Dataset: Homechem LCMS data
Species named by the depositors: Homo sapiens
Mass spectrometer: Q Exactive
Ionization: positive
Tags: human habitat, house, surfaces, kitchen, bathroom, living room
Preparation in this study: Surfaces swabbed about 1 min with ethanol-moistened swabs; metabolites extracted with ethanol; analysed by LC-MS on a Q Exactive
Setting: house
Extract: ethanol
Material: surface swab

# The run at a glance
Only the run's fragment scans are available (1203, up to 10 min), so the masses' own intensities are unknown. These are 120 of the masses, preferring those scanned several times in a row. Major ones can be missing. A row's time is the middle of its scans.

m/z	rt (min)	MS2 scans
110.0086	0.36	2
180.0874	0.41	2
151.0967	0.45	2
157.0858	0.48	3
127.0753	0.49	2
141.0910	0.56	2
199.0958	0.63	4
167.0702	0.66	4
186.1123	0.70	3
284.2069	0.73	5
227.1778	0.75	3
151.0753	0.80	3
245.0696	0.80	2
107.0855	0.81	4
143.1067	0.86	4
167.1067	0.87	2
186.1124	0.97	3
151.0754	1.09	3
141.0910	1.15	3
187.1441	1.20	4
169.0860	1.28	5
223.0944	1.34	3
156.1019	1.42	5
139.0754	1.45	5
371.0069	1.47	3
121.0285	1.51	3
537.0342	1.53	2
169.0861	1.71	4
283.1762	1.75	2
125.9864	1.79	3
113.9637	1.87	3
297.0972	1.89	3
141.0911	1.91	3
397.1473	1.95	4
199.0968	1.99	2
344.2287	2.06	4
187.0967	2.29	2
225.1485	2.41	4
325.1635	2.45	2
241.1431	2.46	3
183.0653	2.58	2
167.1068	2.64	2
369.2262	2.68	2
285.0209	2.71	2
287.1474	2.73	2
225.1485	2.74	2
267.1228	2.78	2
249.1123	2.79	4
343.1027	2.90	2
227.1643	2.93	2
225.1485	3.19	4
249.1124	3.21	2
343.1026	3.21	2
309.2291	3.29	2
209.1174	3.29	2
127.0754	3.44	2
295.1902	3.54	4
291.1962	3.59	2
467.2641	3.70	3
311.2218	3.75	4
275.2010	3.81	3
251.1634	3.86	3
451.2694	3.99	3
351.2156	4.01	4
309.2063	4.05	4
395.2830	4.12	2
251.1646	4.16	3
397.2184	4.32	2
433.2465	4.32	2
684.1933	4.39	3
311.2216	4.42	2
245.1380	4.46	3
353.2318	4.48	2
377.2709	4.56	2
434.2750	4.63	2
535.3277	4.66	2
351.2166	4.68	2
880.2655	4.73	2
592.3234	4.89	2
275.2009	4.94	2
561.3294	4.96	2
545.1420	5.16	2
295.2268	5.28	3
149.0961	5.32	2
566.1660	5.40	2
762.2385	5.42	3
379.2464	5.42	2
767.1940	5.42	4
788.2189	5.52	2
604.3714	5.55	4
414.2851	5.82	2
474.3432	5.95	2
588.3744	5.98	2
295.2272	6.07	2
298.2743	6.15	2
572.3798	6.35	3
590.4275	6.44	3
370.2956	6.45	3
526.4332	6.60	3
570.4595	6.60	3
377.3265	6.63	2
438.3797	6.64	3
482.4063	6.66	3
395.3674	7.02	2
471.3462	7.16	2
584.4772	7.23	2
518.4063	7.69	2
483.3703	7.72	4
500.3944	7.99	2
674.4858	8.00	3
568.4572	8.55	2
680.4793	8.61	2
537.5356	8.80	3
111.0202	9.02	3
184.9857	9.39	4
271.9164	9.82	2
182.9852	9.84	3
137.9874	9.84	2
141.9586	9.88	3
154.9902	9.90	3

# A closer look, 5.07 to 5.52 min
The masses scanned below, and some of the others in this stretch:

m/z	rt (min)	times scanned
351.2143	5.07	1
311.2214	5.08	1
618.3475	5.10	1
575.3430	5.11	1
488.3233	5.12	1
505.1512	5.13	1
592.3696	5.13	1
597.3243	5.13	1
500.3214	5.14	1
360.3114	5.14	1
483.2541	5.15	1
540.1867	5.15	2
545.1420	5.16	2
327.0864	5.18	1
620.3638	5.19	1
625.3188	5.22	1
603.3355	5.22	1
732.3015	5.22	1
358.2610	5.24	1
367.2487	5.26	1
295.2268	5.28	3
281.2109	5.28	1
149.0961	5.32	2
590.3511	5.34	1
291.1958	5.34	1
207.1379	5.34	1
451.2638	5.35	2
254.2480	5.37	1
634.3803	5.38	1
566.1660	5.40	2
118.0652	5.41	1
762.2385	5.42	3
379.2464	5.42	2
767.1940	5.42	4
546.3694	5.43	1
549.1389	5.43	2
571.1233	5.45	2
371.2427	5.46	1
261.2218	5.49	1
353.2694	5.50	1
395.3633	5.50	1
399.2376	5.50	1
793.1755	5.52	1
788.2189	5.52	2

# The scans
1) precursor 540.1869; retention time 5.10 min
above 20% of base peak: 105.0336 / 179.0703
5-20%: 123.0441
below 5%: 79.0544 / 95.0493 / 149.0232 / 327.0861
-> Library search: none. Ranked ion formulas (unconfirmed): C28H30NO10+, score 0.88. If C28H30NO10+: peaks explained: 327.0861 C18H15O6+, 179.0703 C10H11O3+, 123.0441 C7H7O2+, 105.0336 C7H5O+.

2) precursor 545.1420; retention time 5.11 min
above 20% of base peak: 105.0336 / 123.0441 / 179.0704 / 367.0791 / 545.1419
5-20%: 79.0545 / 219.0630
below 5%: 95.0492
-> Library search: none. Ranked ion formulas (unconfirmed): C28H26NaO10+, score 0.59. The first would be C28H26O10 as [M+Na]+. If C28H26NaO10+: peaks explained: 367.0791 C18H16NaO7+, 219.0630 C10H12NaO4+, 179.0704 C10H11O3+, 123.0441 C7H7O2+, 105.0336 C7H5O+, 79.0545 C6H7+.

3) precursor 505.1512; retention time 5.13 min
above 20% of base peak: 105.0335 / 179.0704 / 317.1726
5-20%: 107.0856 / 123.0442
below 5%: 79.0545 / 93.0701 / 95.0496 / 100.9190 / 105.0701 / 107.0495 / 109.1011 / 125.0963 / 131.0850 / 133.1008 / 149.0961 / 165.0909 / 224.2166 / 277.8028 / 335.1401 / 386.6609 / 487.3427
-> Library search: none. Ranked ion formulas (unconfirmed): C23H30NaO9S+, score 0.16. Low-mass fragments fit 123.0442 C7H7O2+, 107.0856 C8H11+.

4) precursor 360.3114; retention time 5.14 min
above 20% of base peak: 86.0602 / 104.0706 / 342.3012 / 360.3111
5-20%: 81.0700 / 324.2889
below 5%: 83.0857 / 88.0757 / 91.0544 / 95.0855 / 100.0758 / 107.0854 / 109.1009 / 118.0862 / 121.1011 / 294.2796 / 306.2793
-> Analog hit: 3-hydroxyhexadecanoyl GABA | CCCCCCCCCCCCCC(O)CC(=O)NCCCC(=O)O | [M+H]+ | delta +2.0157 | +H2. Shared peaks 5, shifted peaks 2. Formula C20H41NO4, [M+H]+. The scaffold is a hypothesis.
Annotated peaks: 81.0700 C6H9+; 83.0857 C6H11+; 86.0602 C4H8NO+; 88.0757 C4H10NO+; 95.0855 C7H11+; 104.0706 C4H10NO2+; 107.0854 C8H11+; 109.1009 C8H13+; 121.1011 C9H13+; 324.2889 C20H38NO2+ (2 H2O lost); 342.3012 C20H40NO3+ (H2O lost); 360.3111 C20H42NO4+ (precursor)

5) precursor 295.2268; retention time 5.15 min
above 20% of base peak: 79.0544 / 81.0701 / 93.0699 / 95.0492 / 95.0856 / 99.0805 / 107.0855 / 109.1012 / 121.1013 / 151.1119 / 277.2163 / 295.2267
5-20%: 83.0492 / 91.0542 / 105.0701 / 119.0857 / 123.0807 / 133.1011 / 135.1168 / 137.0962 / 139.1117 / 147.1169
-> Ion C18H31O3+, likely [M+H]+ of C18H30O3; structure open. (p = 0.95). Likely class: Fatty Acyls.
Annotated peaks: 79.0544 C6H7+; 81.0701 C6H9+; 83.0492 C5H7O+; 91.0542 C7H7+; 93.0699 C7H9+; 95.0492 C6H7O+; 95.0856 C7H11+; 99.0805 C6H11O+; 105.0701 C8H9+; 107.0855 C8H11+; 109.1012 C8H13+; 119.0857 C9H11+; 121.1013 C9H13+; 123.0807 C8H11O+; 133.1011 C10H13+; 135.1168 C10H15+; 137.0962 C9H13O+; 139.1117 C9H15O+; 147.1169 C11H15+; 151.1119 C10H15O+; 277.2163 C18H29O2+ (H2O lost); 295.2267 C18H31O3+ (precursor)

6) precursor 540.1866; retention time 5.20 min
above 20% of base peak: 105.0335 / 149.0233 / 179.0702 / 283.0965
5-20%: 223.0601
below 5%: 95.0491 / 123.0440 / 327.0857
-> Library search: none. Ranked ion formulas (unconfirmed): C28H30NO10+, score 0.83; C20H34N3O12S+, score 0.09. If C28H30NO10+: fragments: 283.0965 C17H15O4+, 223.0601 C11H11O5+, 179.0702 C10H11O3+, 149.0233 C8H5O3+, 123.0440 C7H7O2+, 105.0335 C7H5O+.

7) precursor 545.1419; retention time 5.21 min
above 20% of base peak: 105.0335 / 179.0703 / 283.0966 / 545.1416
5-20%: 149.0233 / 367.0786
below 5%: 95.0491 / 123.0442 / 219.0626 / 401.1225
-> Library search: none. Ranked ion formulas (unconfirmed): C28H26NaO10+, score 0.59. The first would be C28H26O10 as [M+Na]+. If C28H26NaO10+: peaks explained: 367.0786 C18H16NaO7+, 283.0966 C17H15O4+, 179.0703 C10H11O3+, 149.0233 C8H5O3+, 105.0335 C7H5O+, 95.0491 C6H7O+.

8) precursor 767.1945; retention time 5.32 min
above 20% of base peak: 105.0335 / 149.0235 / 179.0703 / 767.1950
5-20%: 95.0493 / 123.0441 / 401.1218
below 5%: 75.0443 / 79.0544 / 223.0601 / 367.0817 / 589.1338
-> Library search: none. No confident formula. Low-mass fragments fit 123.0441 C7H7O2+, 95.0493 C6H7O+.

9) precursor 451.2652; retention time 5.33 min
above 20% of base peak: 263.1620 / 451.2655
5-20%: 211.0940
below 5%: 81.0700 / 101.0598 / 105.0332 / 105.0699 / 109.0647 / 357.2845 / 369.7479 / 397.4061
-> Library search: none. Ranked ion formulas (unconfirmed): C23H40NaO7+, score 0.19.

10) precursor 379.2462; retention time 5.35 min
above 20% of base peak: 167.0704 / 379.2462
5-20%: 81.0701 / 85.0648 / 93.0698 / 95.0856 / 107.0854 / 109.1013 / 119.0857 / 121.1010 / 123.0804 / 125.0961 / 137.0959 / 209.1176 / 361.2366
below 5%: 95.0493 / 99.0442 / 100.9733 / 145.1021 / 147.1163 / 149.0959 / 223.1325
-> Ion formula probably C22H35O5+. This scan alone may not settle the call. (p = 0.61).
Annotated peaks: 81.0701 C6H9+; 85.0648 C5H9O+; 93.0698 C7H9+; 95.0493 C6H7O+; 95.0856 C7H11+; 99.0442 C5H7O2+; 107.0854 C8H11+; 109.1013 C8H13+; 119.0857 C9H11+; 121.1010 C9H13+; 123.0804 C8H11O+; 125.0961 C8H13O+; 137.0959 C9H13O+; 145.1021 C11H13+; 147.1163 C11H15+; 149.0959 C10H13O+; 167.0704 C9H11O3+; 209.1176 C12H17O3+; 223.1325 C13H19O3+; 361.2366 C22H33O4+ (H2O lost); 379.2462 C22H35O5+ (precursor)

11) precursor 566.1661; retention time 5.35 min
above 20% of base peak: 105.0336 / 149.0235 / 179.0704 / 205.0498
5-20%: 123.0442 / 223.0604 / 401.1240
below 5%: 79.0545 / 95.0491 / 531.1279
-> Ion formula probably C29H28NO11+. (p = 0.51).
Annotated peaks: 95.0491 C6H7O+; 105.0336 C7H5O+; 123.0442 C7H7O2+; 149.0235 C8H5O3+; 179.0704 C10H11O3+; 205.0498 C11H9O4+; 223.0604 C11H11O5+; 401.1240 C21H21O8+; 531.1279 C29H23O10+ (H2O + NH3 lost)

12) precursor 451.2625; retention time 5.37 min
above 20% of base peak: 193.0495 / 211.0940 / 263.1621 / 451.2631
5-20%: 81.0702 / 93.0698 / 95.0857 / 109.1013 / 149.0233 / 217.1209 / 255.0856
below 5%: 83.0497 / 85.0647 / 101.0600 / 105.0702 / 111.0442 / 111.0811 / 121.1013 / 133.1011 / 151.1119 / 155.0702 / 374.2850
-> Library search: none. No confident formula. Low-mass fragments fit 109.1013 C8H13+, 95.0857 C7H11+, 93.0698 C7H9+, 81.0702 C6H9+.

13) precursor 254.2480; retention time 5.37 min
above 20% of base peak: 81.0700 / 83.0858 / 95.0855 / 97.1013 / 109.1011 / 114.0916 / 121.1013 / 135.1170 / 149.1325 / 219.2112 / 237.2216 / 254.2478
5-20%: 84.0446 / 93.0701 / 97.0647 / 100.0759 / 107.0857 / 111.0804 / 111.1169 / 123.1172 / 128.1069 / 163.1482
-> Ion C16H32NO+, likely [M+H]+ of C16H31NO; structure open. (p = 0.72). Likely class: Fatty Acyls.
Annotated peaks: 81.0700 C6H9+; 83.0858 C6H11+; 84.0446 C4H6NO+; 93.0701 C7H9+; 95.0855 C7H11+; 97.0647 C6H9O+; 97.1013 C7H13+; 100.0759 C5H10NO+; 107.0857 C8H11+; 109.1011 C8H13+; 111.0804 C7H11O+; 111.1169 C8H15+; 114.0916 C6H12NO+; 121.1013 C9H13+; 123.1172 C9H15+; 128.1069 C7H14NO+; 135.1170 C10H15+; 219.2112 C16H27+ (H2O + NH3 lost); 237.2216 C16H29O+ (NH3 lost); 254.2478 C16H32NO+ (precursor)

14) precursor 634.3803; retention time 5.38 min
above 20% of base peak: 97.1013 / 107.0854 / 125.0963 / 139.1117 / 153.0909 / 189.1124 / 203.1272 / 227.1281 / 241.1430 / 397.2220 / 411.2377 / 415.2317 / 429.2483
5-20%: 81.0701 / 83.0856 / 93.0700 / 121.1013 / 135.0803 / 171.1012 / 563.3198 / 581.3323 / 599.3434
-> Ion formula probably C31H56NO12+.
Annotated peaks: 81.0701 C6H9+; 83.0856 C6H11+; 93.0700 C7H9+; 97.1013 C7H13+; 107.0854 C8H11+; 121.1013 C9H13+; 125.0963 C8H13O+; 135.0803 C9H11O+; 139.1117 C9H15O+; 153.0909 C9H13O2+; 171.1012 C9H15O3+; 189.1124 C9H17O4+; 203.1272 C10H19O4+; 227.1281 C12H19O4+; 241.1430 C13H21O4+; 397.2220 C21H33O7+; 411.2377 C22H35O7+; 415.2317 C21H35O8+; 429.2483 C22H37O8+; 563.3198 C31H47O9+; 581.3323 C31H49O10+ (2 H2O + NH3 lost); 599.3434 C31H51O11+ (H2O + NH3 lost)

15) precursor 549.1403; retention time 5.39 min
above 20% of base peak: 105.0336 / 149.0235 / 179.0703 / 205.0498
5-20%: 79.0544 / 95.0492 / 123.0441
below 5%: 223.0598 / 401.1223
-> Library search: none. Ranked ion formulas (unconfirmed): C29H25O11+, score 0.71. The first would be C29H24O11 as [M+H]+. If C29H25O11+: peaks explained: 205.0498 C11H9O4+, 179.0703 C10H11O3+, 149.0235 C8H5O3+, 123.0441 C7H7O2+, 105.0336 C7H5O+, 95.0492 C6H7O+, 79.0544 C6H7+.

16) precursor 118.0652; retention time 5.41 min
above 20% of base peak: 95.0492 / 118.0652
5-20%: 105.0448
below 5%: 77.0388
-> Ion formula probably C8H8N+.

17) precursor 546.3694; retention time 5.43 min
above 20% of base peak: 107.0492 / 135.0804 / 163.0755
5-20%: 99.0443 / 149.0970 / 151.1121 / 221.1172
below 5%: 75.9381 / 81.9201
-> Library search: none. Ranked ion formulas (unconfirmed): C34H48N3O3+, score 0.46. Low-mass fragments fit 151.1121 C10H15O+, 135.0804 C9H11O+, 107.0492 C7H7O+, 99.0443 C5H7O2+.

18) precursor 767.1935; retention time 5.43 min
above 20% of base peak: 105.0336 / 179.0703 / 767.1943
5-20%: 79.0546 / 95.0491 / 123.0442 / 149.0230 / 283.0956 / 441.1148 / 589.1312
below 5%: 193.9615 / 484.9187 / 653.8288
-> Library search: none. No confident formula. Low-mass fragments fit 123.0442 C7H7O2+, 95.0491 C6H7O+, 79.0546 C6H7+.

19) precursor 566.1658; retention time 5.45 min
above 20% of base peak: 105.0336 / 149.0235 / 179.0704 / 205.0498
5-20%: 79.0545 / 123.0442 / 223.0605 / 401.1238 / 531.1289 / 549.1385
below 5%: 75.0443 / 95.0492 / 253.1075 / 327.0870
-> Ion formula probably C29H28NO11+. (p = 0.51).
Annotated peaks: 79.0545 C6H7+; 105.0336 C7H5O+; 123.0442 C7H7O2+; 149.0235 C8H5O3+; 179.0704 C10H11O3+; 205.0498 C11H9O4+; 223.0605 C11H11O5+; 401.1238 C21H21O8+; 531.1289 C29H23O10+ (H2O + NH3 lost); 549.1385 C29H25O11+ (NH3 lost)

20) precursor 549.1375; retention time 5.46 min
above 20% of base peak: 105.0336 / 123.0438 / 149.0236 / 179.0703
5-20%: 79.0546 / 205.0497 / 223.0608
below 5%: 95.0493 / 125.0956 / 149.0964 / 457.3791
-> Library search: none. Ranked ion formulas (unconfirmed): C22H30O14P+, score 0.41; C27H26NaO11+, score 0.36; C29H25O11+, score 0.10. Low-mass fragments fit 123.0438 C7H7O2+, 79.0546 C6H7+.

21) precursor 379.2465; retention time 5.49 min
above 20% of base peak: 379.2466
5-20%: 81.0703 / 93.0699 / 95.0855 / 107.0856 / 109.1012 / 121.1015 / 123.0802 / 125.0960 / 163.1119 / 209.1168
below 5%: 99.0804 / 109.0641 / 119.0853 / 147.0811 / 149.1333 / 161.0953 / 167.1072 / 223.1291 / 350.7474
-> Composition C22H35O5+; not identified further. This scan alone may not settle the call. (p = 0.91).
Annotated peaks: 81.0703 C6H9+; 93.0699 C7H9+; 95.0855 C7H11+; 99.0804 C6H11O+; 107.0856 C8H11+; 109.0641 C7H9O+; 109.1012 C8H13+; 119.0853 C9H11+; 121.1015 C9H13+; 123.0802 C8H11O+; 125.0960 C8H13O+; 147.0811 C10H11O+; 149.1333 C11H17+; 161.0953 C11H13O+; 163.1119 C11H15O+; 167.1072 C10H15O2+; 209.1168 C12H17O3+; 379.2466 C22H35O5+ (precursor)

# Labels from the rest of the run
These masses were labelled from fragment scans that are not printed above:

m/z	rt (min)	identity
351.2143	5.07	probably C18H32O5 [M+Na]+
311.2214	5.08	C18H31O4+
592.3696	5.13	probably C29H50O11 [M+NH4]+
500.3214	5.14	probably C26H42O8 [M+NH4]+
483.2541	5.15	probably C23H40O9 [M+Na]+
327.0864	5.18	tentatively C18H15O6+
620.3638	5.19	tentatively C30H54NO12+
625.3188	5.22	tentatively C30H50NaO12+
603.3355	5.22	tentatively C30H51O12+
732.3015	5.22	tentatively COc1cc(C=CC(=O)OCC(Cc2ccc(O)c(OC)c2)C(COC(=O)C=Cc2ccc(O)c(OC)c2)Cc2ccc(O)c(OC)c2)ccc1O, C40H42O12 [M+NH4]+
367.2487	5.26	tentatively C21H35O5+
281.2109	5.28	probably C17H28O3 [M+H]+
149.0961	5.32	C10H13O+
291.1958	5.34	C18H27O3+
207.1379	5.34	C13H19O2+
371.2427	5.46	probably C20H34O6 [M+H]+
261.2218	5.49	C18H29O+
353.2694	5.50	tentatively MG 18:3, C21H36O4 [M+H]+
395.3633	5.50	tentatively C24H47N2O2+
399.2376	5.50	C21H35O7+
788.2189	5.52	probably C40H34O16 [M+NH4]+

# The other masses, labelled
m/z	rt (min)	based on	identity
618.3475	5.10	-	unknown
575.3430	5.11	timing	probably [M+H]+ of the molecule that gives 592.3696 (C29H50O11)
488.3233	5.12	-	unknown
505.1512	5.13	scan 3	unknown
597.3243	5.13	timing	probably [M+Na]+ of the molecule that gives 592.3696 (C29H50O11)
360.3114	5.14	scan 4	probably C20H41NO4 [M+H]+
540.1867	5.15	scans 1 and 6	unknown
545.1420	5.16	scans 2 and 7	unknown
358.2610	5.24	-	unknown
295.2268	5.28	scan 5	probably C18H30O3 [M+H]+
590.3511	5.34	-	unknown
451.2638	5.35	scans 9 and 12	unknown
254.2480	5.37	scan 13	probably C16H31NO [M+H]+
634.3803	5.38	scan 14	tentatively C31H56NO12+
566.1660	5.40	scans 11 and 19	tentatively C29H28NO11+
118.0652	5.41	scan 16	tentatively C8H8N+
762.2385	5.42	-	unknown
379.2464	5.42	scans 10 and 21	tentatively C22H35O5+
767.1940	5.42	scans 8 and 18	unknown
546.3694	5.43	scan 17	unknown
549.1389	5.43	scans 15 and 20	unknown
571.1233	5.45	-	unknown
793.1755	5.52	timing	probably [M+Na]+ of the molecule that gives 788.2189 (C40H34O16)

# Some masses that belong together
- At 5.13 min, 3 masses probably come from one molecule, C29H50O11: 592.3696 [M+NH4]+, 575.3430 [M+H]+ and 597.3243 [M+Na]+.
- At 5.52 min, 2 masses probably come from one molecule, C40H34O16: 788.2189 [M+NH4]+ and 793.1755 [M+Na]+.